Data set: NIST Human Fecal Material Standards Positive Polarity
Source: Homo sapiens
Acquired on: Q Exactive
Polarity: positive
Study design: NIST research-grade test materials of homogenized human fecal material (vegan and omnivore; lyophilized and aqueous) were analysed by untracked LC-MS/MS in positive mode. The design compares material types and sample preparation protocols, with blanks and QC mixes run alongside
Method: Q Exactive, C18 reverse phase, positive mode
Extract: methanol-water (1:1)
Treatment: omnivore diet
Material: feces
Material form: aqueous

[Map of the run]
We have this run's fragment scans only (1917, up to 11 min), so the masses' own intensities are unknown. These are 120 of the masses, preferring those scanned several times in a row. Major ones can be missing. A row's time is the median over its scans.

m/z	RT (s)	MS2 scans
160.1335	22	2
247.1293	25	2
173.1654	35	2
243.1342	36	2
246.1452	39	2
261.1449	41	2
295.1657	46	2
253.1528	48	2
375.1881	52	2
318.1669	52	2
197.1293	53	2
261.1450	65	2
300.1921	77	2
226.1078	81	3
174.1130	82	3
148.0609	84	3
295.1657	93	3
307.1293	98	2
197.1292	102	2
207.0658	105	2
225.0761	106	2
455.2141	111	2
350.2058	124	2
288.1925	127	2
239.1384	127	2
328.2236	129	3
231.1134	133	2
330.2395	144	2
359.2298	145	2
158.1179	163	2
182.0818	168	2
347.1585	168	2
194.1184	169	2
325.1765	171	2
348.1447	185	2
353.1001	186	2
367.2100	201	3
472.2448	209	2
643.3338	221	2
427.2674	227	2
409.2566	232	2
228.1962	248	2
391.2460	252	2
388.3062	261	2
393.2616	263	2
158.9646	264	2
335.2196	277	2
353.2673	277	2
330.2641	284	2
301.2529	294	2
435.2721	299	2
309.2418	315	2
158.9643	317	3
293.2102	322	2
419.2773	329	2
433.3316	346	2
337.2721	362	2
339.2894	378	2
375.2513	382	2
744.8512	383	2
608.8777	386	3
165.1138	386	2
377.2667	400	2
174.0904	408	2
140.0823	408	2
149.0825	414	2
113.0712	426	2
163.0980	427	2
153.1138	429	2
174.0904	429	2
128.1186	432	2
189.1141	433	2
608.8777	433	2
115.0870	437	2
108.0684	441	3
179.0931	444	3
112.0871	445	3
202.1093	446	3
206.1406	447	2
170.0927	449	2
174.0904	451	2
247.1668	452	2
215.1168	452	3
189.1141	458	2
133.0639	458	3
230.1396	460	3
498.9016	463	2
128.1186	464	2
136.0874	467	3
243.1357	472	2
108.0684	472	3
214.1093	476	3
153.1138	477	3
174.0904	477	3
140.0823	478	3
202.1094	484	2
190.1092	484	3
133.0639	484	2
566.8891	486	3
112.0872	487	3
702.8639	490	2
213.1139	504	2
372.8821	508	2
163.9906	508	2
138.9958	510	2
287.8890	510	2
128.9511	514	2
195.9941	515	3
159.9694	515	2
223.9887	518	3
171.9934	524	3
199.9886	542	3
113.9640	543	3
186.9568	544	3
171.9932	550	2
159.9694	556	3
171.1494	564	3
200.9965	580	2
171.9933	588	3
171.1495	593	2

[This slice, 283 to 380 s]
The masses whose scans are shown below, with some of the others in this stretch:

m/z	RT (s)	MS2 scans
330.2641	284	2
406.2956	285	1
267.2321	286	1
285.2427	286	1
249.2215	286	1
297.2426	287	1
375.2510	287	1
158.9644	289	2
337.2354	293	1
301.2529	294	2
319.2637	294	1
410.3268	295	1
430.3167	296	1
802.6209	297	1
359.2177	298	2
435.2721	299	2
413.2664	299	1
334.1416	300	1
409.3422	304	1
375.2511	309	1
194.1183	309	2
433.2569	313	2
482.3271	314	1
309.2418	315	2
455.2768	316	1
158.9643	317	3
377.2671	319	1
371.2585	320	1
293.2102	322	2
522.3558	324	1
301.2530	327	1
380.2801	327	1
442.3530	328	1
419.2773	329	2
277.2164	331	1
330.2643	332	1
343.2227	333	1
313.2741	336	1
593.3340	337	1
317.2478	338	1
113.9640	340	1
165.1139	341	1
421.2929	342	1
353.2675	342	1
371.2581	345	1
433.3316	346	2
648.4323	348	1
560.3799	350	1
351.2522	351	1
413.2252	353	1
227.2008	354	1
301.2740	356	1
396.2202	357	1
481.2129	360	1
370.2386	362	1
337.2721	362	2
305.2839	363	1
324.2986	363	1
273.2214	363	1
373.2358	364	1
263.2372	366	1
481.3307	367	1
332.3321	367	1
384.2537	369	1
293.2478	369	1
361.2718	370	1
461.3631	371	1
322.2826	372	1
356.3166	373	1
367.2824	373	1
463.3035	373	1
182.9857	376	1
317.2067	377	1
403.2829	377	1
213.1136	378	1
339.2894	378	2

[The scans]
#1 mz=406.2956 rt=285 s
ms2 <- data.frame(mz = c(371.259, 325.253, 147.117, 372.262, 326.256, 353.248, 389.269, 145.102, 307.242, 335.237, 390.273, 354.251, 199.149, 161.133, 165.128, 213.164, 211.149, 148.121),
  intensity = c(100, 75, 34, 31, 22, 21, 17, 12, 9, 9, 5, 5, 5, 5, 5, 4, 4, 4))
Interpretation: Composition C24H40NO4+; not identified further. Likely class: Steroids and steroid derivatives.
Peak formulas, by exact mass:
389.269 C24H37O4+ (NH3 lost)
371.259 C24H35O3+ (H2O + NH3 lost)
353.248 C24H33O2+ (2 H2O + NH3 lost)
335.237 C24H31O+
325.253 C23H33O+
307.242 C23H31+
213.164 C16H21+
211.149 C16H19+
199.149 C15H19+
165.128 C11H17O+
161.133 C12H17+
147.117 C11H15+
145.102 C11H13+

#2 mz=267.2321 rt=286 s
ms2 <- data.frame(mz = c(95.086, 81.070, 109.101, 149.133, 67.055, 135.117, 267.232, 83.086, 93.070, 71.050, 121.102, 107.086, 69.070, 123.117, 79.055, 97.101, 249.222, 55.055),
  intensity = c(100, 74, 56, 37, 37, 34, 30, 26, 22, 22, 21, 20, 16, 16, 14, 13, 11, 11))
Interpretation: Composition C17H31O2+; not identified further.
Peak formulas, by exact mass:
267.232 C17H31O2+ precursor
249.222 C17H29O+ (H2O lost)
149.133 C11H17+
135.117 C10H15+
123.117 C9H15+
121.102 C9H13+
109.101 C8H13+
107.086 C8H11+
97.101 C7H13+
95.086 C7H11+
93.070 C7H9+
83.086 C6H11+
81.070 C6H9+
79.055 C6H7+
71.050 C4H7O+
69.070 C5H9+
67.055 C5H7+
55.055 C4H7+

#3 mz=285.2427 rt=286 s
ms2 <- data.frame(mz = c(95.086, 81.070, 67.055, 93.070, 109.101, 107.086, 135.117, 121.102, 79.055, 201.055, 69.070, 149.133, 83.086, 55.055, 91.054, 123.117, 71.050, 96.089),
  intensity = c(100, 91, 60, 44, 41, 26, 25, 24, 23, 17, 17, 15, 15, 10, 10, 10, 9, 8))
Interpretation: Composition C17H33O3+; not identified further.
Peak formulas, by exact mass:
149.133 C11H17+
135.117 C10H15+
123.117 C9H15+
121.102 C9H13+
109.101 C8H13+
107.086 C8H11+
95.086 C7H11+
93.070 C7H9+
91.054 C7H7+
83.086 C6H11+
81.070 C6H9+
79.055 C6H7+
71.050 C4H7O+
69.070 C5H9+
67.055 C5H7+
55.055 C4H7+

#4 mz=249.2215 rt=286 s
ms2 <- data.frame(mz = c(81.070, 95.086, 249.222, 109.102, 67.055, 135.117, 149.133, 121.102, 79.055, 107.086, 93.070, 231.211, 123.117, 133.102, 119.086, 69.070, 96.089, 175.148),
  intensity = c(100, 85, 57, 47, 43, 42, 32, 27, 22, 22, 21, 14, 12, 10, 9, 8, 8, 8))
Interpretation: Composition C17H29O+; not identified further.
Peak formulas, by exact mass:
249.222 C17H29O+ precursor
231.211 C17H27+ (H2O lost)
175.148 C13H19+ (C4H10O lost)
149.133 C11H17+
135.117 C10H15+
133.102 C10H13+
123.117 C9H15+
121.102 C9H13+
119.086 C9H11+
109.102 C8H13+
107.086 C8H11+
95.086 C7H11+
93.070 C7H9+
81.070 C6H9+
79.055 C6H7+
69.070 C5H9+
67.055 C5H7+

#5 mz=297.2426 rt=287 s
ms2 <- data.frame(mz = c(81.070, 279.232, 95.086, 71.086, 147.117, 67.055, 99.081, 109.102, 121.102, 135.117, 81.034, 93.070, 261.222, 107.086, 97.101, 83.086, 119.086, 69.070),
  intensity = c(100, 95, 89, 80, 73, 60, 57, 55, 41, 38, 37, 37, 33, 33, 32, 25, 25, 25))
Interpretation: Composition C18H33O3+; not identified further.
Peak formulas, by exact mass:
279.232 C18H31O2+ (H2O lost)
261.222 C18H29O+ (2 H2O lost)
147.117 C11H15+
135.117 C10H15+
121.102 C9H13+
119.086 C9H11+
109.102 C8H13+
107.086 C8H11+
99.081 C6H11O+
97.101 C7H13+
95.086 C7H11+
93.070 C7H9+
83.086 C6H11+
81.070 C6H9+
81.034 C5H5O+
71.086 C5H11+
69.070 C5H9+
67.055 C5H7+

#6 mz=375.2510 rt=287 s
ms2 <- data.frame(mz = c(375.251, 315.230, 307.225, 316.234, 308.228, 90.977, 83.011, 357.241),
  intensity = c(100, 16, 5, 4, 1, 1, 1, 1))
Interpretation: Likely formula C21H36O4 ([M+Na]+, ion C21H36NaO4+).
Peak formulas, by exact mass:
375.251 C21H36NaO4+ precursor
315.230 C19H32NaO2+ (C2H4O2 lost)
307.225 C17H32NaO3+ (C4H4O lost)
83.011 C2H4NaO2+

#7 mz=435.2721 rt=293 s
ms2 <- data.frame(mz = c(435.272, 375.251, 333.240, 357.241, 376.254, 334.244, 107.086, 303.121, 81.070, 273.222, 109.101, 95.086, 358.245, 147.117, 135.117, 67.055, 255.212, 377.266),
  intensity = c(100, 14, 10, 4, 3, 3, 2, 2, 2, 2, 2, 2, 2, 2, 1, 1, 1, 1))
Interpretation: Likely formula C23H40O6 ([M+Na]+, ion C23H40NaO6+).
Peak formulas, by exact mass:
435.272 C23H40NaO6+ precursor
377.266 C21H38NaO4+ (C2H2O2 lost)
375.251 C21H36NaO4+ (C2H4O2 lost)
357.241 C21H34NaO3+ (C2H6O3 lost)
333.240 C19H34NaO3+
273.222 C19H29O+
147.117 C11H15+
135.117 C10H15+
109.101 C8H13+
107.086 C8H11+
95.086 C7H11+
81.070 C6H9+
67.055 C5H7+

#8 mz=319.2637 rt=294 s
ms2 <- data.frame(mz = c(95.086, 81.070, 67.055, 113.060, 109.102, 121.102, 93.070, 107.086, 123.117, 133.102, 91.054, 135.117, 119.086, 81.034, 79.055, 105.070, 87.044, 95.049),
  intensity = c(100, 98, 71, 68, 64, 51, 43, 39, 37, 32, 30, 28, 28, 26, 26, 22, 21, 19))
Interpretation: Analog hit: FA 20:3 | [M+H-H2O]+ | delta +30.0106 | +CH2O. 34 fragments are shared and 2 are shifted. That gives C21H35O2+. The link is tentative.
Peak formulas, by exact mass:
135.117 C10H15+
133.102 C10H13+
123.117 C9H15+
121.102 C9H13+
119.086 C9H11+
109.102 C8H13+
107.086 C8H11+
105.070 C8H9+
95.086 C7H11+
93.070 C7H9+
91.054 C7H7+
81.070 C6H9+
79.055 C6H7+
67.055 C5H7+

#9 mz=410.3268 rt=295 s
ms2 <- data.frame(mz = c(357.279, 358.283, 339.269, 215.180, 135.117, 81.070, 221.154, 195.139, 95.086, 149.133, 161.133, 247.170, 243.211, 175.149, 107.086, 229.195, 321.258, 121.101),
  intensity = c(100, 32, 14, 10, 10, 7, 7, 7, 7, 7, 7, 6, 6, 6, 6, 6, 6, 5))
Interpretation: Deoxycholic acid, C24H40O4, [M+NH4]+, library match (level 2). SMILES CC(CCC(=O)O)C1CCC2C3CCC4CC(O)CCC4(C)C3CC(O)C12C Could also be ChenoDeoxyCholic acid (CC(CCC(=O)O)C1CCC2C3C(O)CC4CC(O)CCC4(C)C3CCC12C).
Peak formulas, by exact mass:
357.279 C24H37O2+ (2 H2O + NH3 lost)
339.269 C24H35O+
321.258 C24H33+
221.154 C14H21O2+
215.180 C16H23+
195.139 C12H19O2+
175.149 C13H19+
161.133 C12H17+
149.133 C11H17+
135.117 C10H15+
121.101 C9H13+
107.086 C8H11+
95.086 C7H11+
81.070 C6H9+

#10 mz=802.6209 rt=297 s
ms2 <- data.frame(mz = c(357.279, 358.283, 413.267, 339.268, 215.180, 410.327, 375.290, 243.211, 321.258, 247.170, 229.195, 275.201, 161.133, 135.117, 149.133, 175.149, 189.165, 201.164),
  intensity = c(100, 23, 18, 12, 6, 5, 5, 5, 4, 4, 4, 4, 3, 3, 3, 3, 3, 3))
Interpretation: Appears at about the same time as scan 9, and the two masses fit one molecule, C24H40O4, as [M+NH4]+ there and [2M+NH4]+ here. The ion is then C48H84NO8+.
Peak formulas, by exact mass:
410.327 C24H44NO4+
375.290 C24H39O3+
357.279 C24H37O2+
339.268 C24H35O+
321.258 C24H33+
247.170 C16H23O2+
243.211 C18H27+
215.180 C16H23+

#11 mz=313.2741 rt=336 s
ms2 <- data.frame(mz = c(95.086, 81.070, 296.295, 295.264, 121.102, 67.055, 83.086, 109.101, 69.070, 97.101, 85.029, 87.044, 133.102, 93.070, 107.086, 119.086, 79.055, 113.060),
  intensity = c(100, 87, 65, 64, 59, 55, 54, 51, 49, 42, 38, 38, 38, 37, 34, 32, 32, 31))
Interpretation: Likely formula C19H36O3 ([M+H]+, ion C19H37O3+).
Peak formulas, by exact mass:
295.264 C19H35O2+ (H2O lost)
133.102 C10H13+
121.102 C9H13+
119.086 C9H11+
113.060 C6H9O2+
109.101 C8H13+
107.086 C8H11+
97.101 C7H13+
95.086 C7H11+
93.070 C7H9+
87.044 C4H7O2+
85.029 C4H5O2+
83.086 C6H11+
81.070 C6H9+
79.055 C6H7+
69.070 C5H9+
67.055 C5H7+

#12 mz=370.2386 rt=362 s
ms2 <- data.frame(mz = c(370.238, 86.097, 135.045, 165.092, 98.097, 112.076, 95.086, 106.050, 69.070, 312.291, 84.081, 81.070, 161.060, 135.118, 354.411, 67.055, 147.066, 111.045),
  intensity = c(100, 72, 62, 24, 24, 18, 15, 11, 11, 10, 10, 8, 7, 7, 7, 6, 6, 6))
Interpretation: Likely formula C23H31NO3 ([M+H]+, ion C23H32NO3+). Likely class: Benzodioxoles.
Possible structures for C23H31NO3 [M+H]+ (probability):
O=C(C=CC=CCCCCCCc1ccc2c(c1)OCO2)N1CCCCC1 (45%)
not listed (55%)
Peak formulas, by exact mass:
370.238 C23H32NO3+ precursor
165.092 C10H13O2+
161.060 C10H9O2+
135.118 C10H15+
135.045 C8H7O2+
112.076 C6H10NO+
111.045 C6H7O2+
106.050 C3H8NO3+
98.097 C6H12N+
95.086 C7H11+
86.097 C5H12N+
84.081 C5H10N+
81.070 C6H9+
69.070 C5H9+
67.055 C5H7+

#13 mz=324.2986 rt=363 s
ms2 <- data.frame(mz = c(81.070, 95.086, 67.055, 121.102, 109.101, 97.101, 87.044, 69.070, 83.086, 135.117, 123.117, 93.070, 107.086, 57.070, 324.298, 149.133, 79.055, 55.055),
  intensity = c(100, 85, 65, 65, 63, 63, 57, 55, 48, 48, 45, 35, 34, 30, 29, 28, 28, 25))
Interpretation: Tentative composition C21H39O2+. What was isolated is the M+1 isotope of that ion.

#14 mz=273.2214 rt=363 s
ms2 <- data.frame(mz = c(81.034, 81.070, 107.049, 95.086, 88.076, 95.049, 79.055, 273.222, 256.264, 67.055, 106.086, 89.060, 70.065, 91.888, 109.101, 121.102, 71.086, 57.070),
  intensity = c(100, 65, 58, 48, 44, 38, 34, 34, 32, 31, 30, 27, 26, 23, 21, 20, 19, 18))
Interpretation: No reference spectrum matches. No confident formula. Low-mass fragments fit 121.102 C9H13+, 109.101 C8H13+, 107.049 C7H7O+, 95.086 C7H11+, 95.049 C6H7O+, 81.070 C6H9+, 81.034 C5H5O+, 79.055 C6H7+, 71.086 C5H11+, 70.065 C4H8N+, 67.055 C5H7+, 57.070 C4H9+. Often a marker: 70.065 (proline immonium); isomers are possible.

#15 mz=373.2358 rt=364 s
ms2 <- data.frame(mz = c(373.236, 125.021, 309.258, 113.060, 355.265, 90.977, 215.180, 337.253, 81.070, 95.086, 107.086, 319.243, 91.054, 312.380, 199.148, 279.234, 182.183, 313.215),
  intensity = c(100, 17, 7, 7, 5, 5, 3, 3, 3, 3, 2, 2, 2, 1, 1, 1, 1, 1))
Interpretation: Tentative composition C21H34NaO4+. This scan alone may not settle the call.
Peak formulas, by exact mass:
373.236 C21H34NaO4+ precursor
313.215 C19H30NaO2+ (C2H4O2 lost)
215.180 C16H23+
199.148 C15H19+
125.021 C4H6NaO3+
113.060 C6H9O2+
107.086 C8H11+
95.086 C7H11+
91.054 C7H7+
81.070 C6H9+

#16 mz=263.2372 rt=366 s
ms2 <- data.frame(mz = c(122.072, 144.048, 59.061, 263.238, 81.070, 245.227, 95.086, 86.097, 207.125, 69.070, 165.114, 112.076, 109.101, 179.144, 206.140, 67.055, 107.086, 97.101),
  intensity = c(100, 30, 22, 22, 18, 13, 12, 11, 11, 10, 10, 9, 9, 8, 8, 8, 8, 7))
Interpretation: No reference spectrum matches. No confident formula. Mass differences fit H2O to 245.227. Low-mass fragments fit 109.101 C8H13+, 107.086 C8H11+, 97.101 C7H13+, 95.086 C7H11+, 81.070 C6H9+, 69.070 C5H9+, 67.055 C5H7+, 59.061 C2H7N2+.

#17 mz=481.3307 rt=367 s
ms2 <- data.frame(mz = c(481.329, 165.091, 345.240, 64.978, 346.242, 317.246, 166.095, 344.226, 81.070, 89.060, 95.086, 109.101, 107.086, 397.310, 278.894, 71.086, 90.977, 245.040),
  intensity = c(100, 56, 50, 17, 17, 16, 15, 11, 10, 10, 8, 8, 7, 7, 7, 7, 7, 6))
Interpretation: Tentative composition C29H46NaO4+.
Peak formulas, by exact mass:
481.329 C29H46NaO4+ precursor
397.310 C25H42NaO2+ (C4H4O2 lost)
345.240 C20H34NaO3+
317.246 C19H34NaO2+
165.091 C10H13O2+
109.101 C8H13+
107.086 C8H11+
95.086 C7H11+
81.070 C6H9+
71.086 C5H11+

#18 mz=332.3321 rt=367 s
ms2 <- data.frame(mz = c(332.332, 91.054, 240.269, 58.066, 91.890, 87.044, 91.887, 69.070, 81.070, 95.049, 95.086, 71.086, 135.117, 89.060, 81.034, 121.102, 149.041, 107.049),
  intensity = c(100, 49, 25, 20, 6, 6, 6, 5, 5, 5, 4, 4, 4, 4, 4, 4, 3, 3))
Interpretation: [M]+ of C23H42N; probably Benzyl-dimethyl-tetradecylammonium, CCCCCCCCCCCCCC[N+](C)(C)Cc1ccccc1 or a near isomer. Likely class: Benzene and substituted derivatives.
Peak formulas, by exact mass:
332.332 C23H42N+ precursor
240.269 C16H34N+ (C7H8 lost)
135.117 C10H15+
121.102 C9H13+
95.086 C7H11+
91.054 C7H7+
81.070 C6H9+
71.086 C5H11+
69.070 C5H9+
58.066 C3H8N+

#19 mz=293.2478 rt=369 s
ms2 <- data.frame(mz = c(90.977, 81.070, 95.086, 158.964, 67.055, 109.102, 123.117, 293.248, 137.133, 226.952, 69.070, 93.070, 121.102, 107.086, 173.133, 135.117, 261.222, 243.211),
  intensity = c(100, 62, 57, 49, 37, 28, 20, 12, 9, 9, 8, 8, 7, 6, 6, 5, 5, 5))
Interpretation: Composition C19H33O2+; not identified further.
Peak formulas, by exact mass:
293.248 C19H33O2+ precursor
261.222 C18H29O+ (CH4O lost)
243.211 C18H27+
137.133 C10H17+
135.117 C10H15+
123.117 C9H15+
121.102 C9H13+
109.102 C8H13+
107.086 C8H11+
95.086 C7H11+
93.070 C7H9+
81.070 C6H9+
69.070 C5H9+
67.055 C5H7+

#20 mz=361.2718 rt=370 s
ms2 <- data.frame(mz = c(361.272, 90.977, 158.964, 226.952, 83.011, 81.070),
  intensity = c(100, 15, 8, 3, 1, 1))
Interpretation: Composition C21H38NaO3+; not identified further. Another ion of the same compound would help confirm this.

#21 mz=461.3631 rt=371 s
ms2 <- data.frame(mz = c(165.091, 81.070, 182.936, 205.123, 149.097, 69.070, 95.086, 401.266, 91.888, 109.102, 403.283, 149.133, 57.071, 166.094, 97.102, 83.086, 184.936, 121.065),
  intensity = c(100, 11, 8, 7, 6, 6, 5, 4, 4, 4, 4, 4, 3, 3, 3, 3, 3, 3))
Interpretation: Likely formula C29H48O4 ([M+H]+, ion C29H49O4+).
Possible structures for C29H48O4 [M+H]+ (probability):
13'-carboxy-alpha-tocopherol, Cc1c(C)c2c(c(C)c1O)CCC(C)(CCCC(C)CCCC(C)CCCC(C)C(=O)O)O2 (33%)
not listed (67%)
Peak formulas, by exact mass:
205.123 C13H17O2+
165.091 C10H13O2+
149.097 C10H13O+
109.102 C8H13+
95.086 C7H11+
81.070 C6H9+
69.070 C5H9+

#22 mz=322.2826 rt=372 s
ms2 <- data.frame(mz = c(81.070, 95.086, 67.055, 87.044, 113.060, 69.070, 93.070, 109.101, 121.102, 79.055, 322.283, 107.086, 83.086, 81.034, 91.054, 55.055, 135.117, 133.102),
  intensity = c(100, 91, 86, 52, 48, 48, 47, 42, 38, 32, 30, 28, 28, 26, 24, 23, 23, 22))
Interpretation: Tentative composition C21H37O2+. What was isolated is the M+1 isotope of that ion.

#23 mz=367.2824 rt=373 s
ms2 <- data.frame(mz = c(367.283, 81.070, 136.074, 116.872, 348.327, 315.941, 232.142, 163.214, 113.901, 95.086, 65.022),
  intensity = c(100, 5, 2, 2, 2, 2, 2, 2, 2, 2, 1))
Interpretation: Tentative composition C20H40NaO4+. Another ion of the same compound would help confirm this.

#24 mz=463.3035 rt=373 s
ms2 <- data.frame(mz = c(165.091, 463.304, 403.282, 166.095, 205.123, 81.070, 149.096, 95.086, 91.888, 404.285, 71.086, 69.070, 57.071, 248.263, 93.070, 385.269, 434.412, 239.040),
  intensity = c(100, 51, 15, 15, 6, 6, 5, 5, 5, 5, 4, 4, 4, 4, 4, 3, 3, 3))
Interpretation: Likely formula C25H44O6 ([M+Na]+, ion C25H44NaO6+). Another ion of the same compound would help confirm this.
Peak formulas, by exact mass:
463.304 C25H44NaO6+ precursor
403.282 C23H40NaO4+ (C2H4O2 lost)
205.123 C13H17O2+
165.091 C10H13O2+
149.096 C10H13O+
95.086 C7H11+
81.070 C6H9+
71.086 C5H11+
69.070 C5H9+

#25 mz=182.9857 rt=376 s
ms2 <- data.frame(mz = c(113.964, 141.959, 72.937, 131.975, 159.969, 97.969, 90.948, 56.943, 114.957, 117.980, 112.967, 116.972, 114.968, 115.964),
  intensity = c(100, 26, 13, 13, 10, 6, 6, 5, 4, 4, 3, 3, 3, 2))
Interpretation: Reads as inorganic or metal-containing ion.

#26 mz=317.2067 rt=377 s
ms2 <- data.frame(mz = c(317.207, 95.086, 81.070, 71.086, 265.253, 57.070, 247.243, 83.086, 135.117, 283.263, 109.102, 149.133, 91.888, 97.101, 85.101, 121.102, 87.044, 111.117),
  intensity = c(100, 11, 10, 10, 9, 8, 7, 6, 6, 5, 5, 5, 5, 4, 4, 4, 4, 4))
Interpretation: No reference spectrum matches. No confident formula. Low-mass fragments fit 149.133 C11H17+, 135.117 C10H15+, 121.102 C9H13+, 111.117 C8H15+, 109.102 C8H13+, 97.101 C7H13+, 95.086 C7H11+, 87.044 C4H7O2+, 85.101 C6H13+, 83.086 C6H11+, 81.070 C6H9+, 71.086 C5H11+, 57.070 C4H9+.

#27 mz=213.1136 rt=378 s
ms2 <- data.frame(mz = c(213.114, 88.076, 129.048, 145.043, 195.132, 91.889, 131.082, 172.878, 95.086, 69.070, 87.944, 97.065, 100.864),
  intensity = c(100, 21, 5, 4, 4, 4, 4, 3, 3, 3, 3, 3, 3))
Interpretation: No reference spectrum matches. No confident formula. Low-mass fragments fit 97.065 C6H9O+, 95.086 C7H11+, 69.070 C5H9+.

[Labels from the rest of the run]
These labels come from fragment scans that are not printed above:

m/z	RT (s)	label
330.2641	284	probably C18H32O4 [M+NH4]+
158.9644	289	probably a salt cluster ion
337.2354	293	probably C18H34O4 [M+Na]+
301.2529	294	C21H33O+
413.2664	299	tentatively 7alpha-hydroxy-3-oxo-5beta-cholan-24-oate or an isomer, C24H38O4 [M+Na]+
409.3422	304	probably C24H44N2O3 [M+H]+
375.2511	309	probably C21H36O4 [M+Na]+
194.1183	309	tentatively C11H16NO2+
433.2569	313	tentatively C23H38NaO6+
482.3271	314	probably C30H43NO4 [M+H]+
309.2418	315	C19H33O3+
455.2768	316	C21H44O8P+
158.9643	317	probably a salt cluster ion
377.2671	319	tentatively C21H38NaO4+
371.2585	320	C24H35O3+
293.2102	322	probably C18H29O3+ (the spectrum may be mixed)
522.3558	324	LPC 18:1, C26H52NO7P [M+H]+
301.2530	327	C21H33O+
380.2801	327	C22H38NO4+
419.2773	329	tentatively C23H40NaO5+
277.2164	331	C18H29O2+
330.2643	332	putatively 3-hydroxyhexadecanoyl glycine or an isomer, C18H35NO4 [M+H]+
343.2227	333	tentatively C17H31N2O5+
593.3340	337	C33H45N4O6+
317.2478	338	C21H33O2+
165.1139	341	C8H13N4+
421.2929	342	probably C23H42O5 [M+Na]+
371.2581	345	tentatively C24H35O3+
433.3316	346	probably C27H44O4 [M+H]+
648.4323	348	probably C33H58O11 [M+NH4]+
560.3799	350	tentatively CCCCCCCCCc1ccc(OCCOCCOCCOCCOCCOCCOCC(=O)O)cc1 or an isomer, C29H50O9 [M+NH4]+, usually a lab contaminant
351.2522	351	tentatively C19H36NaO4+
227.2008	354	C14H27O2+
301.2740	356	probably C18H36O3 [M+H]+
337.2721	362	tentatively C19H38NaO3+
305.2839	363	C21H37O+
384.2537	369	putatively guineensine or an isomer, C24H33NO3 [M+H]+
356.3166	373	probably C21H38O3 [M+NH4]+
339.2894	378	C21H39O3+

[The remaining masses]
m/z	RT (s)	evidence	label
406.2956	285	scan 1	C24H40NO4+
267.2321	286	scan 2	C17H31O2+
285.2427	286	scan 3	C17H33O3+
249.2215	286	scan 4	C17H29O+
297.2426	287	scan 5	C18H33O3+
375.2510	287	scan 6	probably C21H36O4 [M+Na]+
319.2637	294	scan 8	C21H35O2+
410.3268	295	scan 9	putatively Deoxycholic acid or an isomer, C24H40O4 [M+NH4]+
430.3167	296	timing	probably [M+NH4]+ of the molecule that gives 435.2721 (C23H40O6)
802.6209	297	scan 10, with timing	probably [2M+NH4]+ of the molecule that gives 410.3268 (putatively Deoxycholic acid or an isomer)
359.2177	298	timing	probably [M+2Na-H]+ of the molecule that gives 337.2354 (C18H34O4)
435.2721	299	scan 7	probably C23H40O6 [M+Na]+
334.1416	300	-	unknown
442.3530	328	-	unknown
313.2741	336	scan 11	probably C19H36O3 [M+H]+
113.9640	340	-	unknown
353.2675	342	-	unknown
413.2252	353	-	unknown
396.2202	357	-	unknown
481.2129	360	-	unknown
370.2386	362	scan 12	probably C23H31NO3 [M+H]+
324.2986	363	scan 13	perhaps an isotope peak of C21H39O2+
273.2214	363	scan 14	unknown
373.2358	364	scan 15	tentatively C21H34NaO4+
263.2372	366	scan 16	unknown
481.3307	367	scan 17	tentatively C29H46NaO4+
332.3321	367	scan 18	likely Benzyl-dimethyl-tetradecylammonium or an isomer, C23H42N [M]+, usually a lab contaminant
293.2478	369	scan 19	C19H33O2+
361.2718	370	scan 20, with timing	probably [M+Na]+ of the molecule that gives 356.3166 (C21H38O3)
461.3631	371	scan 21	probably C29H48O4 [M+H]+
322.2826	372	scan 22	perhaps an isotope peak of C21H37O2+
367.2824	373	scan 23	tentatively C20H40NaO4+
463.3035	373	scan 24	probably C25H44O6 [M+Na]+
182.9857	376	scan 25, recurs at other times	probably an inorganic or metal-containing ion (perhaps background, or a peak's tail)
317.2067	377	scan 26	unknown
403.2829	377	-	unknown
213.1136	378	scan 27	unknown

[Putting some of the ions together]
- At 293 s, 2 masses probably come from one molecule, C18H34O4: 337.2354 [M+Na]+ and 359.2177 [M+2Na-H]+.
- At 295 s, 2 masses probably come from one molecule, putatively Deoxycholic acid or an isomer (C24H40O4): 410.3268 [M+NH4]+ and 802.6209 [2M+NH4]+.
- At 299 s, 2 masses probably come from one molecule, C23H40O6: 435.2721 [M+Na]+ and 430.3167 [M+NH4]+.
- At 373 s, 2 masses probably come from one molecule, C21H38O3: 356.3166 [M+NH4]+ and 361.2718 [M+Na]+.